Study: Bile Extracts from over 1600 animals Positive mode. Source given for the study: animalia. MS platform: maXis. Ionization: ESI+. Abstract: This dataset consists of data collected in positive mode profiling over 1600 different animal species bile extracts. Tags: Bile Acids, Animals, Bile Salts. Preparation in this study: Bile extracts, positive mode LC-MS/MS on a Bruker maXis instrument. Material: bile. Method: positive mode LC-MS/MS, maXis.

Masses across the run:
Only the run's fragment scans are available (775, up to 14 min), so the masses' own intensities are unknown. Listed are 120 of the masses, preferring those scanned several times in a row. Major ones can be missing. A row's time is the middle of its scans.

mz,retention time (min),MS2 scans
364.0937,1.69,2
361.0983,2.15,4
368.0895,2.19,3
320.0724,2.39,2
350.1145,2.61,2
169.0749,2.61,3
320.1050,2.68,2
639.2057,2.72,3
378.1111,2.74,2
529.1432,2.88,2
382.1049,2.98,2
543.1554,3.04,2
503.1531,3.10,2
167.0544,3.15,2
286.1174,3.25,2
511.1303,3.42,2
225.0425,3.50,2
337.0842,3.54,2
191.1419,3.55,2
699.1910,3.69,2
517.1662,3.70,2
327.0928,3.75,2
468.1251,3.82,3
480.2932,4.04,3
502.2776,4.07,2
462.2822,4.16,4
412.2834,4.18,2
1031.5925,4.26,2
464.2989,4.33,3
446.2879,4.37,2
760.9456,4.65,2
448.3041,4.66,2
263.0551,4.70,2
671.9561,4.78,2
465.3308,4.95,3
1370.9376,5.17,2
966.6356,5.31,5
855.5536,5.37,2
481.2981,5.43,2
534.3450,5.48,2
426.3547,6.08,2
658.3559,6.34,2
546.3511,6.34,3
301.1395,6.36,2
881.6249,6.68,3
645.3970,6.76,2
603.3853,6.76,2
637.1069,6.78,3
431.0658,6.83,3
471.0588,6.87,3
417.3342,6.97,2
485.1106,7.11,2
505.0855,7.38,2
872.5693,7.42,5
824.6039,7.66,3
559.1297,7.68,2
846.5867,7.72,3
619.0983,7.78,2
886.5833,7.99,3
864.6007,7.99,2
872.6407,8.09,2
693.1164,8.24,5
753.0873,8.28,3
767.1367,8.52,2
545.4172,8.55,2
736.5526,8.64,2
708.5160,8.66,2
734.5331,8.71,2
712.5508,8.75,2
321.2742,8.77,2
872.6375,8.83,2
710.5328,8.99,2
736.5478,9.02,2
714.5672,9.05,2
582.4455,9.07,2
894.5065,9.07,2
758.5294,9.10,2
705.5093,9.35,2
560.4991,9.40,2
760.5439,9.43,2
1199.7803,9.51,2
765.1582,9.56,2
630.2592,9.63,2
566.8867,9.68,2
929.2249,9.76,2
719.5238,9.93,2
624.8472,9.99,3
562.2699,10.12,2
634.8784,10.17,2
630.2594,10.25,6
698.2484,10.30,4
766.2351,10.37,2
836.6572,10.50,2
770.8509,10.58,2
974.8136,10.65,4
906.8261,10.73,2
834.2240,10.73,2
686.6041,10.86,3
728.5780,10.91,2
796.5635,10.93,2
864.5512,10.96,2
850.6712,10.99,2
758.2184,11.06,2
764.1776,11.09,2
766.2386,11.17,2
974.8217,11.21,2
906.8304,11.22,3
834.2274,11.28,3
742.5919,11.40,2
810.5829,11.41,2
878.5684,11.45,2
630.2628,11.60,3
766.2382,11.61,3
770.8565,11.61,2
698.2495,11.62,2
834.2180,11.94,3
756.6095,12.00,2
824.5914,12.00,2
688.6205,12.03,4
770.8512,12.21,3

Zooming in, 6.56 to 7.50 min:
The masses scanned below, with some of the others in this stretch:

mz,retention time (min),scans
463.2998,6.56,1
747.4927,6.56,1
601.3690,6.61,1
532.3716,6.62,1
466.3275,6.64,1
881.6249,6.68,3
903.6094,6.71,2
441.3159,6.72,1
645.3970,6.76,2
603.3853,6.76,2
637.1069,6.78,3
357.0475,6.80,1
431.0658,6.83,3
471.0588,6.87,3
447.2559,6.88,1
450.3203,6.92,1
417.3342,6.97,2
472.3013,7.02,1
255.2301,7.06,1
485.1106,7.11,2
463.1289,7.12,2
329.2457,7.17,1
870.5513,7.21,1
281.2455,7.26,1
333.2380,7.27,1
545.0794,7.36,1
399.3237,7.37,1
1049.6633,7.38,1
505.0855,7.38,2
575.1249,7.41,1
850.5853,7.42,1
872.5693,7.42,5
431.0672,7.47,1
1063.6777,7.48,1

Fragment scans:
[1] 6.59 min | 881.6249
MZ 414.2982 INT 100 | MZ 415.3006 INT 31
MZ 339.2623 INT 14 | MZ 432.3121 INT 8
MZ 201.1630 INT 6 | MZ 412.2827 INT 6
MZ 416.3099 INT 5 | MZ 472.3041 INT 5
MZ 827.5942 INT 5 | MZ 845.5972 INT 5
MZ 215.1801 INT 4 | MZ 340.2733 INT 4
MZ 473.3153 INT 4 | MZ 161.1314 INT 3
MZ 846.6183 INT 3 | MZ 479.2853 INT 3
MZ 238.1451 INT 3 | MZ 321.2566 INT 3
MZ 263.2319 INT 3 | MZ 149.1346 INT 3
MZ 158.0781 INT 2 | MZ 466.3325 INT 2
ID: Ion C52H85N2O9+, likely [M+H]+ of C52H84N2O9; structure open. (p = 0.83). Likely class: Steroids and steroid derivatives.
Ranked candidates for C52H84N2O9 [M+H]+: CC(CCC(=O)NCC(=O)OC1CCC2(C)C(C1)CC(O)C1C2CCC2(C)C(C(C)CCC(=O)NCC(=O)O)CCC12)C1CCC2C3C(O)CC4CC(O)CCC4(C)C3CCC12C 0.59; CC(CCC(=O)NCC(=O)O)C1CCC2C3C(O)CC4CC(OC(=O)CNC(=O)CCC(C)C5CCC6C7CCC8CC(O)CCC8(C)C7CC(O)C56C)CCC4(C)C3CCC12C 0.10; CC(CCC(=O)NCC(=O)OC1CCC2(C)C(CCC3C2CC(O)C2(C)C(C(C)CCC(=O)NCC(=O)O)CCC32)C1)C1CCC2C3CCC4CC(O)CCC4(C)C3CC(O)C12C 0.03; none of these 0.28
Assigned peaks: 845.5972 C52H81N2O7+; 827.5942 C52H79N2O6+; 432.3121 C26H42NO4+; 414.2982 C26H40NO3+; 412.2827 C26H38NO3+; 339.2623 C19H35N2O3+; 215.1801 C16H23+; 201.1630 C15H21+

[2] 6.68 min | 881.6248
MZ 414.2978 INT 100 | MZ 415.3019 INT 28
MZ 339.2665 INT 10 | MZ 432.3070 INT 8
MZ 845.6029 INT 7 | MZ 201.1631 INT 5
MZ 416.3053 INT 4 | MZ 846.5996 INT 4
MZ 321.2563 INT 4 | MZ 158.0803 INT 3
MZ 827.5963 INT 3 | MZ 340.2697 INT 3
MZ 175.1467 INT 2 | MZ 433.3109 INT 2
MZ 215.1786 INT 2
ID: Ion C52H85N2O9+, likely [M+H]+ of C52H84N2O9; structure open. (p = 0.86). Likely class: Steroids and steroid derivatives.
Ranked candidates for C52H84N2O9 [M+H]+: CC(CCC(=O)NCC(=O)OC1CCC2(C)C(C1)CC(O)C1C2CCC2(C)C(C(C)CCC(=O)NCC(=O)O)CCC12)C1CCC2C3C(O)CC4CC(O)CCC4(C)C3CCC12C 0.60; CC(CCC(=O)NCC(=O)O)C1CCC2C3C(O)CC4CC(OC(=O)CNC(=O)CCC(C)C5CCC6C7CCC8CC(O)CCC8(C)C7CC(O)C56C)CCC4(C)C3CCC12C 0.10; CC(CCC(=O)NCC(=O)OC1CCC2(C)C(CCC3C2CC(O)C2(C)C(C(C)CCC(=O)NCC(=O)O)CCC32)C1)C1CCC2C3CCC4CC(O)CCC4(C)C3CC(O)C12C 0.03; none of these 0.27
Assigned peaks: 845.6029 C52H81N2O7+; 414.2978 C26H40NO3+; 201.1631 C15H21+

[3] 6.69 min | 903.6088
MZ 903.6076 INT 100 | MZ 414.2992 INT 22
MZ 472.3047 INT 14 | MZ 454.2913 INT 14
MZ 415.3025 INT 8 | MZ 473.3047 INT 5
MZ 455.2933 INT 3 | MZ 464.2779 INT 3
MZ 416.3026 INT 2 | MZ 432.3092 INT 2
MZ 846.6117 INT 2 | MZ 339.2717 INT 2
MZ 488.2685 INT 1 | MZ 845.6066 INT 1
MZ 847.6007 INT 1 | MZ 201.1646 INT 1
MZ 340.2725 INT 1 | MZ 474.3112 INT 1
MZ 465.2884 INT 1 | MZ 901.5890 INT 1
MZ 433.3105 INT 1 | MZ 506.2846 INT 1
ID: Elutes with scan 1, and the two masses fit one molecule, C52H84N2O9, as [M+H]+ there and [M+Na]+ here. [M+Na]+ of C52H84N2O9; best candidate, uncertain: CC(CCC(=O)NCC(=O)OC1CCC2(C)C(C1)CC(O)C1C2CCC2(C)C(C(C)CCC(=O)NCC(=O)O)CCC12)C1CCC2C3C(O)CC4CC(O)CCC4(C)C3CCC12C. (p = 0.56). Likely class: Steroids and steroid derivatives. This ion alone may not settle the call.
Assigned peaks: 903.6076 C52H84N2NaO9+ precursor; 847.6007 C51H84NaO8+; 201.1646 C15H21+

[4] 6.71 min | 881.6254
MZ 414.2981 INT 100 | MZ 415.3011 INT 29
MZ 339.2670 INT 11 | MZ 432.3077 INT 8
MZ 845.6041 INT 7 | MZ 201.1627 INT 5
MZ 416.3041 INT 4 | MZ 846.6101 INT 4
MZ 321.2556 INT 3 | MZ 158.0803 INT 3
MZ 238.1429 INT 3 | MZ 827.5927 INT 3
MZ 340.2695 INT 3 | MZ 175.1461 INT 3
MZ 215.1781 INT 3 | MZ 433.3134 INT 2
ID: Elutes with scan 3, and the two masses fit one molecule, C52H84N2O9, as [M+Na]+ there and [M+H]+ here. So this ion is probably C52H85N2O9+.
Ranked candidates for C52H84N2O9 [M+H]+: CC(CCC(=O)NCC(=O)OC1CCC2(C)C(C1)CC(O)C1C2CCC2(C)C(C(C)CCC(=O)NCC(=O)O)CCC12)C1CCC2C3C(O)CC4CC(O)CCC4(C)C3CCC12C 0.60; CC(CCC(=O)NCC(=O)O)C1CCC2C3C(O)CC4CC(OC(=O)CNC(=O)CCC(C)C5CCC6C7CCC8CC(O)CCC8(C)C7CC(O)C56C)CCC4(C)C3CCC12C 0.10; CC(CCC(=O)NCC(=O)OC1CCC2(C)C(CCC3C2CC(O)C2(C)C(C(C)CCC(=O)NCC(=O)O)CCC32)C1)C1CCC2C3CCC4CC(O)CCC4(C)C3CC(O)C12C 0.03; none of these 0.27
Assigned peaks: 845.6041 C52H81N2O7+; 432.3077 C26H42NO4+; 414.2981 C26H40NO3+; 201.1627 C15H21+

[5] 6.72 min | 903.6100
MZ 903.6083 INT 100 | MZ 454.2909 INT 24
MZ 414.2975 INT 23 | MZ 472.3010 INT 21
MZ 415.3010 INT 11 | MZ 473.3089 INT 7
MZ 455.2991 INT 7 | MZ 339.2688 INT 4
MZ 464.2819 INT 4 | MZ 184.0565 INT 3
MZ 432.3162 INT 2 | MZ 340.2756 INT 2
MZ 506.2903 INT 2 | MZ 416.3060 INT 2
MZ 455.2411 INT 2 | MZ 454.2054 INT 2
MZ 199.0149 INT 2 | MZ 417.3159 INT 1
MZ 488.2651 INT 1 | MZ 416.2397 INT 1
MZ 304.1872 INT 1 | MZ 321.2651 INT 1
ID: Comes out with scan 1, and the two masses fit one molecule, C52H84N2O9, as [M+H]+ there and [M+Na]+ here. [M+Na]+ of C52H84N2O9; best candidate, uncertain: CC(CCC(=O)NCC(=O)OC1CCC2(C)C(C1)CC(O)C1C2CCC2(C)C(C(C)CCC(=O)NCC(=O)O)CCC12)C1CCC2C3C(O)CC4CC(O)CCC4(C)C3CCC12C. (p = 0.55). Likely class: Steroids and steroid derivatives. This ion alone may not settle the call.
Assigned peaks: 903.6083 C52H84N2NaO9+ precursor; 321.2651 C17H37O5+; 184.0565 C6H11NNaO4+

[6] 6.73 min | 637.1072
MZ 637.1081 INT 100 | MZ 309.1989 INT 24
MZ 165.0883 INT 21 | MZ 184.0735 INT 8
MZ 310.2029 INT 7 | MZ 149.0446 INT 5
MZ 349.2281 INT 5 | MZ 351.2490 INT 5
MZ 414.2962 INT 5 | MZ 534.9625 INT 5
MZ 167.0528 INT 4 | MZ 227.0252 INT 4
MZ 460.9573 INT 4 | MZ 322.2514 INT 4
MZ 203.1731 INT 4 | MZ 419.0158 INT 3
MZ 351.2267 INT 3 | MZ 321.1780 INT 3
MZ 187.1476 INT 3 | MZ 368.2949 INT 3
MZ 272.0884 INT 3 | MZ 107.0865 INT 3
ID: Small ions: 107.0865 C8H11+.

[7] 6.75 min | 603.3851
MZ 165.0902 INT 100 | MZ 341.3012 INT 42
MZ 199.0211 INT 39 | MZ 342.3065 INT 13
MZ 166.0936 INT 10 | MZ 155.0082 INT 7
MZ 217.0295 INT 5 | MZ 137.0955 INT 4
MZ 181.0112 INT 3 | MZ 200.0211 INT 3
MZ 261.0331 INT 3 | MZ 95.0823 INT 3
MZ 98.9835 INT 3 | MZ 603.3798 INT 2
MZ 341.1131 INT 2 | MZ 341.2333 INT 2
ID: Ion formula probably C33H56NaO8+. This scan alone may not settle the call. (p = 0.78).
Assigned peaks: 603.3798 C33H56NaO8+ precursor; 341.3012 C21H41O3+; 199.0211 C6H8NaO6+

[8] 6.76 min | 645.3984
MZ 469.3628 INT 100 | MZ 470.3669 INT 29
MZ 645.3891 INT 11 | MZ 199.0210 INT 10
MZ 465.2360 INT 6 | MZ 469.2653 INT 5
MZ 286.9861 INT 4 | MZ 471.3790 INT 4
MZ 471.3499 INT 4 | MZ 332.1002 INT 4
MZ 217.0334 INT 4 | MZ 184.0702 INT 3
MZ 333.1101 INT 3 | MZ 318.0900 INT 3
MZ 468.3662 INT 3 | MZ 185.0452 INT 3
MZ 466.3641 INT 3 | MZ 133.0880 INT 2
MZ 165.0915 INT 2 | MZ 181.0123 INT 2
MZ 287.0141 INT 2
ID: Ion C35H58NaO9+, likely [M+Na]+ of C35H58O9; structure open. (p = 0.92).
Assigned peaks: 645.3891 C35H58NaO9+ precursor; 469.3628 C29H50NaO3+; 199.0210 C6H8NaO6+

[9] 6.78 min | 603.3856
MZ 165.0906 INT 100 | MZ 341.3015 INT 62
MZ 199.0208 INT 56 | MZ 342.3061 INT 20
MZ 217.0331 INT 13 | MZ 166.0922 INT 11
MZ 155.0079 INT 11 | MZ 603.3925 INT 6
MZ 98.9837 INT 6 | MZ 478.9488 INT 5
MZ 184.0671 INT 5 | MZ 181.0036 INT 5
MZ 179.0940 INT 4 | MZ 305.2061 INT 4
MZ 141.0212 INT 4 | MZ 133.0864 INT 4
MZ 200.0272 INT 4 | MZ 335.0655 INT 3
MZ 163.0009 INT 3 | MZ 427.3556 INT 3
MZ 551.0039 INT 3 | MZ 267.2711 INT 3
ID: Ion formula probably C33H56NaO8+. This scan alone may not settle the call. (p = 0.78).
Assigned peaks: 603.3925 C33H56NaO8+ precursor; 341.3015 C21H41O3+; 199.0208 C6H8NaO6+; 165.0906 C10H13O2+

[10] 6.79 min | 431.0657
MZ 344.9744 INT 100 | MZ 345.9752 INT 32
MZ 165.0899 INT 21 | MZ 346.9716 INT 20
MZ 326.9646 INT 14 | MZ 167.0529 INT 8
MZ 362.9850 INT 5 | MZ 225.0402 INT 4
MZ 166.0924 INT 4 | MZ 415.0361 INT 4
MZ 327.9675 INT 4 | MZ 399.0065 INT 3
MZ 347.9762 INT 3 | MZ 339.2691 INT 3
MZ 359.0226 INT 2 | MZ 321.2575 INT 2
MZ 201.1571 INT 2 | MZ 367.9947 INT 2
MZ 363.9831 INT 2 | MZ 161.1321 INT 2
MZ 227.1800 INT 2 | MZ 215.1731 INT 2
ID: Likely inorganic or metal-containing ion. (p = 0.80)

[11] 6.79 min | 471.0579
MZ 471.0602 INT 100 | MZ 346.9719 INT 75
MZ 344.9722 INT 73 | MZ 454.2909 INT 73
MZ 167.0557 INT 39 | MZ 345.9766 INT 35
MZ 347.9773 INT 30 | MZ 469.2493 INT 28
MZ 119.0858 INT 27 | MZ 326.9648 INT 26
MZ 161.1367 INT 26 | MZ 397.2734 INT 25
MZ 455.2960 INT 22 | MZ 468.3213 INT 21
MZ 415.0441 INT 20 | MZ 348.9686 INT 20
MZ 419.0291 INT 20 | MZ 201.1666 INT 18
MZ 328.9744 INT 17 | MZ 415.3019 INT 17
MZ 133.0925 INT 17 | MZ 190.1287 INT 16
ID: Small ions: 119.0858 C9H11+.

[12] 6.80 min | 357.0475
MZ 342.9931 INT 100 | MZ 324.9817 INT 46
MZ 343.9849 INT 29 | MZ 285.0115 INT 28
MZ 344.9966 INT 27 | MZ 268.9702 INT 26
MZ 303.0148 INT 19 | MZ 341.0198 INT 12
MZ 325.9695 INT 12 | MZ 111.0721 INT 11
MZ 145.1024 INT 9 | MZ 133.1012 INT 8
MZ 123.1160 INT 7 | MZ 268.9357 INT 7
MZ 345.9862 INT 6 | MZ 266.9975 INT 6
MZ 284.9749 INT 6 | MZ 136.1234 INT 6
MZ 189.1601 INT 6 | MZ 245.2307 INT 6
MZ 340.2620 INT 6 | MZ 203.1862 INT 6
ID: Mass differences fit 3 H2O to 303.0148.

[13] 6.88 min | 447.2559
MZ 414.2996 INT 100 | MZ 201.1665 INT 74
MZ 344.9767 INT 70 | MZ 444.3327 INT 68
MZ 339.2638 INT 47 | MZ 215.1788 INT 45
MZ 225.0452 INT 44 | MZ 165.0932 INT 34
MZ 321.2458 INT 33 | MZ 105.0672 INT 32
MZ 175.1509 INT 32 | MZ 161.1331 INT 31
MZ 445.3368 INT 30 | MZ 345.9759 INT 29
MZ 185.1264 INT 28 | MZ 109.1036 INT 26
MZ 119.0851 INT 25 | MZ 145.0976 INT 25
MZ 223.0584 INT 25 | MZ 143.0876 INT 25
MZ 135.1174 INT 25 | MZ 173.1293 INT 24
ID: Small ions: 135.1174 C10H15+.

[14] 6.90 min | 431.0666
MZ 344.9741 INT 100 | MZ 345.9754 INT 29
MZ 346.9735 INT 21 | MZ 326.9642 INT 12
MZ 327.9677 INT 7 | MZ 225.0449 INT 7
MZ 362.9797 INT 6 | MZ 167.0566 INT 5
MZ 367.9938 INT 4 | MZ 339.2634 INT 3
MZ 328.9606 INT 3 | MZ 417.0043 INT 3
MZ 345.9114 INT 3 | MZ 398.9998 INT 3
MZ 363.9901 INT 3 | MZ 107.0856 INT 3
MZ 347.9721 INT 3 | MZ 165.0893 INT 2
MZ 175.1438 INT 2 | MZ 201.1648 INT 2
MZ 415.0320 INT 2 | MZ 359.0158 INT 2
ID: Likely inorganic or metal-containing ion. (p = 0.80)

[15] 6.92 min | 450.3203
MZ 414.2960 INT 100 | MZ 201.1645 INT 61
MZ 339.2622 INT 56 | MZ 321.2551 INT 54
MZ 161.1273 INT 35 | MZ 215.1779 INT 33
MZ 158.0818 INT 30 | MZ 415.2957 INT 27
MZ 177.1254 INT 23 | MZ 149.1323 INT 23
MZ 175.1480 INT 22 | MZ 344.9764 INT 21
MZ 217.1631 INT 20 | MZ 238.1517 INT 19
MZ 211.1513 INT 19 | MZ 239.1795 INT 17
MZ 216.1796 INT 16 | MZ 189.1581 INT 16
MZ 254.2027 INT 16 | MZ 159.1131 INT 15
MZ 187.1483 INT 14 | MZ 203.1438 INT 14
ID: [M+H]+ of C26H43NO5, probably Glycoursodeoxycholic acid, CC(CCC(=O)NCC(=O)O)C1CCC2C3C(O)CC4CC(O)CCC4(C)C3CCC12C. (p = 0.81). Likely class: Steroids and steroid derivatives.
Ranked candidates for C26H43NO5 [M+H]+: Glycoursodeoxycholic acid, CC(CCC(=O)NCC(=O)O)C1CCC2C3C(O)CC4CC(O)CCC4(C)C3CCC12C 0.81; glycodeoxycholic acid, CC(CCC(=O)NCC(=O)O)C1CCC2C3CCC4CC(O)CCC4(C)C3CC(O)C12C 0.03; none of these 0.16
Assigned peaks: 414.2960 C26H40NO3+; 321.2551 C24H33+; 239.1795 C18H23+; 215.1779 C16H23+; 203.1438 C14H19O+; 201.1645 C15H21+; 187.1483 C14H19+; 177.1254 C12H17O+; 175.1480 C13H19+; 158.0818 C7H12NO3+ from *C(C)CCC(=O)NCC(=O)O; 149.1323 C11H17+

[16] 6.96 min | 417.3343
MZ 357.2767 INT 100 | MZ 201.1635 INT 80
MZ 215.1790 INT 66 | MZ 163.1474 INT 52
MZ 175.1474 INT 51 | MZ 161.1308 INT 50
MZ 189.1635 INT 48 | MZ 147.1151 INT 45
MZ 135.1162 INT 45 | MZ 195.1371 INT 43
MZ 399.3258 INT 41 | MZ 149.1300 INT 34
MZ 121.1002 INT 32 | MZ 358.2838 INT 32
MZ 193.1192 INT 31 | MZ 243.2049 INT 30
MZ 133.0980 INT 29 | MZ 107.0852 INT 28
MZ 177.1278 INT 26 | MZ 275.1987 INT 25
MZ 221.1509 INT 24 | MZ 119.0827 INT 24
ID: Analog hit: Deoxycholic acid | CC(CCC(=O)O)C1CCC2C3CCC4CC(O)CCC4(C)C3CC(O)C12C | [M+H-H2O]+ | delta +42.0470 | +C3H6. That gives C27H45O3+. The formula is firmer than the structure.
Assigned peaks: 399.3258 C27H43O2+; 357.2767 C24H37O2+; 275.1987 C18H27O2+; 221.1509 C14H21O2+; 215.1790 C16H23+; 201.1635 C15H21+; 195.1371 C12H19O2+; 189.1635 C14H21+; 177.1278 C12H17O+; 175.1474 C13H19+; 163.1474 C12H19+; 161.1308 C12H17+; 147.1151 C11H15+; 135.1162 C10H15+; 121.1002 C9H13+; 107.0852 C8H11+

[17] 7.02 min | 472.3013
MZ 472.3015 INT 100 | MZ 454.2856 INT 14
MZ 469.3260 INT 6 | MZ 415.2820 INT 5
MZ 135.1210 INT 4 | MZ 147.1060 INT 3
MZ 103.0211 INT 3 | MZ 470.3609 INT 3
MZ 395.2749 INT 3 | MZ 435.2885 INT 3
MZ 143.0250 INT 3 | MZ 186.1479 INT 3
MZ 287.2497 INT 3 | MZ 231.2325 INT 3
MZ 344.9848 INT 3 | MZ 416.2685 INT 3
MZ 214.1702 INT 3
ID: Ion formula probably C26H43NNaO5+. This ion alone may not settle the call.

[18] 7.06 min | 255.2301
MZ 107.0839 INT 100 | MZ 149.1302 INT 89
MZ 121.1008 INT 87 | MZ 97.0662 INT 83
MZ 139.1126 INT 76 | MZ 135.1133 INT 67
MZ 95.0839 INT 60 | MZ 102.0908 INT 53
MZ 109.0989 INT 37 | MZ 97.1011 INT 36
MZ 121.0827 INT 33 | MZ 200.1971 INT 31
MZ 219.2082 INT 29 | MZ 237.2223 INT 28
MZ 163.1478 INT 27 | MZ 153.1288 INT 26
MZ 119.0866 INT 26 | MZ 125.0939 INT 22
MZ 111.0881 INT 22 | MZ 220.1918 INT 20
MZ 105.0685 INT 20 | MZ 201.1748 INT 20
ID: Composition C16H31O2+; not identified further. This scan alone may not settle the call. (p = 0.91).
Assigned peaks: 237.2223 C16H29O+; 219.2082 C16H27+; 153.1288 C10H17O+; 139.1126 C9H15O+; 121.1008 C9H13+; 119.0866 C9H11+; 107.0839 C8H11+; 105.0685 C8H9+; 97.1011 C7H13+; 97.0662 C6H9O+; 95.0839 C7H11+

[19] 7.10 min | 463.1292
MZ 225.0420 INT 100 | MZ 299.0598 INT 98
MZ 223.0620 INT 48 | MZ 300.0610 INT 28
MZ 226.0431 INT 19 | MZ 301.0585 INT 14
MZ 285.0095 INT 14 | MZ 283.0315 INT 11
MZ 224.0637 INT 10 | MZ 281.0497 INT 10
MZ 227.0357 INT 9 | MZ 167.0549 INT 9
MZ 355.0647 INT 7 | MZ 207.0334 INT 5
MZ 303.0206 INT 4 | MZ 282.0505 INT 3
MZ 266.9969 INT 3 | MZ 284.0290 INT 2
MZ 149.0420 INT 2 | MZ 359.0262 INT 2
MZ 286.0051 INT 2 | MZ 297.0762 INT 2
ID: Likely siloxane background ion. (p = 0.92)

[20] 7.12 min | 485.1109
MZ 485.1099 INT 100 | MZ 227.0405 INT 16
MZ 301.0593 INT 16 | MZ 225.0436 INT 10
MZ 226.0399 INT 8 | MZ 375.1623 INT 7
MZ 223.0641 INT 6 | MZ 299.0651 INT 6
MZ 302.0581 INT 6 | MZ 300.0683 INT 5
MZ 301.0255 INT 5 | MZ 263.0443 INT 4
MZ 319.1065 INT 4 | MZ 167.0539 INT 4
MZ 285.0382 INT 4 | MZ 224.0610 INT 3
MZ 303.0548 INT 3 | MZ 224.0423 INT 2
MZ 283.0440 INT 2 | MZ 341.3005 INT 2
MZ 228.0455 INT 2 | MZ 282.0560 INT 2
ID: Likely siloxane background ion. (p = 0.90)

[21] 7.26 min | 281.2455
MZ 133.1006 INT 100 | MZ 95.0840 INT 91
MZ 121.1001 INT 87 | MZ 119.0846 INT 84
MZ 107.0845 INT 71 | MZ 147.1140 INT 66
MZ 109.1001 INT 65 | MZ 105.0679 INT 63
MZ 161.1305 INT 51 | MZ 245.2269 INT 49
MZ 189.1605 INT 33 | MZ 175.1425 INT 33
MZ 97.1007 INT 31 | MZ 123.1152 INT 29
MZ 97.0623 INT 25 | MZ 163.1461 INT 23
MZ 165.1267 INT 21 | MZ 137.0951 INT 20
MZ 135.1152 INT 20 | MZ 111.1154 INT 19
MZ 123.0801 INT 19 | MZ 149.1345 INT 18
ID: Composition C18H33O2+; not identified further. This scan alone may not settle the call. (p = 0.93).
Assigned peaks: 245.2269 C18H29+; 165.1267 C11H17O+; 163.1461 C12H19+; 137.0951 C9H13O+; 135.1152 C10H15+; 133.1006 C10H13+; 123.1152 C9H15+; 123.0801 C8H11O+; 121.1001 C9H13+; 119.0846 C9H11+; 111.1154 C8H15+; 109.1001 C8H13+; 107.0845 C8H11+; 97.1007 C7H13+; 95.0840 C7H11+

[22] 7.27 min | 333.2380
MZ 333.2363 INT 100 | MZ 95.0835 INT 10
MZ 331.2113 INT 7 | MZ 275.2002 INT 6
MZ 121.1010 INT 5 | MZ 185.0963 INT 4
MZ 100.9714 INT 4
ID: Composition C19H34NaO3+; not identified further. This ion alone may not settle the call.

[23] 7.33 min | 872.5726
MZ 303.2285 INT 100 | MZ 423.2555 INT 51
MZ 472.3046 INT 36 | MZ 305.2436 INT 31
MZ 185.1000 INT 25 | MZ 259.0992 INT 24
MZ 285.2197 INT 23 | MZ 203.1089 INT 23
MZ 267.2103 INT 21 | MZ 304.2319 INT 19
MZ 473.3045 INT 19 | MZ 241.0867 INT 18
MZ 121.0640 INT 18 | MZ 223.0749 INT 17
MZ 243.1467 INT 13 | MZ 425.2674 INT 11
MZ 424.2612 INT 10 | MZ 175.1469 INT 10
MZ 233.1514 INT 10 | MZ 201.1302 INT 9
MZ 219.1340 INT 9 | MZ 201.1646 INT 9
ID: Ion formula probably C50H82NO9S+. This ion alone may not settle the call. (p = 0.61).
Assigned peaks: 305.2436 C20H33O2+; 303.2285 C20H31O2+; 285.2197 C20H29O+; 267.2103 C20H27+; 233.1514 C15H21O2+; 223.0749 C15H11O2+; 203.1089 C10H19O2S+; 201.1302 C11H21OS+; 185.1000 C10H17OS+; 175.1469 C13H19+; 121.0640 C8H9O+

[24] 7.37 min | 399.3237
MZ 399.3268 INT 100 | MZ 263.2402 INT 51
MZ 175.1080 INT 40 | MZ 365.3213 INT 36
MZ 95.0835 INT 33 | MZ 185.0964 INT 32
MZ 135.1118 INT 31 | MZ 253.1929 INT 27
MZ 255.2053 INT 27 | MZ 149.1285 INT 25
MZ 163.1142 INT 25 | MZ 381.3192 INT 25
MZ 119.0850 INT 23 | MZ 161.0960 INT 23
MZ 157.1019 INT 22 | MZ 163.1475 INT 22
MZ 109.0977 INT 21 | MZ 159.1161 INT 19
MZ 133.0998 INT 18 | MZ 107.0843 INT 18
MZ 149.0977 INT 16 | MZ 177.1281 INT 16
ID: Ion formula probably C27H43O2+.

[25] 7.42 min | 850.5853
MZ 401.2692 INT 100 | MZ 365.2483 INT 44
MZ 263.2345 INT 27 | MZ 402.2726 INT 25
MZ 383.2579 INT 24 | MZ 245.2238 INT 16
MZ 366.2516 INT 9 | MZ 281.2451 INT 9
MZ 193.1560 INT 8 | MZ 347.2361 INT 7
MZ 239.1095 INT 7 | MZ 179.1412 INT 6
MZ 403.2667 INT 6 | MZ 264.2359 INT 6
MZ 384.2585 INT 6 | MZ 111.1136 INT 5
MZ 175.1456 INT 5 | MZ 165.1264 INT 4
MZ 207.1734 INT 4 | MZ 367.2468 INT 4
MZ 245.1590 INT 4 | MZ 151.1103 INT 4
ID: Ion formula probably C48H85NO9P+. This scan alone may not settle the call. (p = 0.59).
Assigned peaks: 281.2451 C18H33O2+; 263.2345 C18H31O+; 245.2238 C18H29+; 207.1734 C14H23O+; 179.1412 C12H19O+; 165.1264 C11H17O+

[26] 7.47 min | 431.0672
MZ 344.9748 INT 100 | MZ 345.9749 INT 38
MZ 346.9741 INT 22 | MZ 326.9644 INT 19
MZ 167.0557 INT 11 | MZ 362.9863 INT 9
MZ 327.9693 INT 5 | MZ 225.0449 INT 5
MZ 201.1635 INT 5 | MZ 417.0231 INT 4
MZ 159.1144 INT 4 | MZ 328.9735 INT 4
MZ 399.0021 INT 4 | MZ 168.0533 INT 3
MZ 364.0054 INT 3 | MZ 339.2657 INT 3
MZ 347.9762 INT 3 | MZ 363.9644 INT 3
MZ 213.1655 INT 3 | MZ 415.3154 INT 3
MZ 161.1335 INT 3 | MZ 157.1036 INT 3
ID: Likely inorganic or metal-containing ion. (p = 0.80)

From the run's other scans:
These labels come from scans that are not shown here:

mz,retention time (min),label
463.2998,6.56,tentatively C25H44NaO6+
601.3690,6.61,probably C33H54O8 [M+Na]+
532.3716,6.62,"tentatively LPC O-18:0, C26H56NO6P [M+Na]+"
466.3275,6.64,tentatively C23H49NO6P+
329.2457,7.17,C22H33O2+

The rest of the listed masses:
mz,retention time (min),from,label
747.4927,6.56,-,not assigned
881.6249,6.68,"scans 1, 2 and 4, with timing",probably [M+H]+ of the molecule that gives 903.6094 (C52H84N2O9)
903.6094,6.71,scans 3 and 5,"tentatively CC(CCC(=O)NCC(=O)OC1CCC2(C)C(C1)CC(O)C1C2CCC2(C)C(C(C)CCC(=O)NCC(=O)O)CCC12)C1CCC2C3C(O)CC4CC(O)CCC4(C)C3CCC12C, C52H84N2O9 [M+Na]+"
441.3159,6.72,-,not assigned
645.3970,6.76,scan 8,probably C35H58O9 [M+Na]+
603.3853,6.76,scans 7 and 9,tentatively C33H56NaO8+
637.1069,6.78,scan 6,not assigned
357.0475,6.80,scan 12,not assigned
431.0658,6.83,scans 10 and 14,probably an inorganic or metal-containing ion
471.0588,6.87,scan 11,not assigned
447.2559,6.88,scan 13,not assigned
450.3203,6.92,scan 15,"likely Glycoursodeoxycholic acid, C26H43NO5 [M+H]+"
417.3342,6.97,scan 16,C27H45O3+
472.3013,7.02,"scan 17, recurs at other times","tentatively C26H43NNaO5+ (perhaps background, or a peak's tail)"
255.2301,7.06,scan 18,probably C16H31O2+
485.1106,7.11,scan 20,probably a siloxane background ion
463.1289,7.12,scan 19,probably a siloxane background ion
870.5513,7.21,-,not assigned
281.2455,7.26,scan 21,probably C18H33O2+
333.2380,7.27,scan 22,probably C19H34NaO3+
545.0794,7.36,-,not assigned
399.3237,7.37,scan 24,tentatively C27H43O2+
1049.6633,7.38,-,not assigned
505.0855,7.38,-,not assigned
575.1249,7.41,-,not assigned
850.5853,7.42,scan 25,tentatively C48H85NO9P+
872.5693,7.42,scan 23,tentatively C50H82NO9S+
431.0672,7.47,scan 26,probably an inorganic or metal-containing ion
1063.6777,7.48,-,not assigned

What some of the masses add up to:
- At 6.71 min, 2 masses probably come from one molecule, tentatively CC(CCC(=O)NCC(=O)OC1CCC2(C)C(C1)CC(O)C1C2CCC2(C)C(C(C)CCC(=O)NCC(=O)O)CCC12)C1CCC2C3C(O)CC4CC(O)CCC4(C)C3CCC12C (C52H84N2O9): 903.6094 [M+Na]+ and 881.6249 [M+H]+.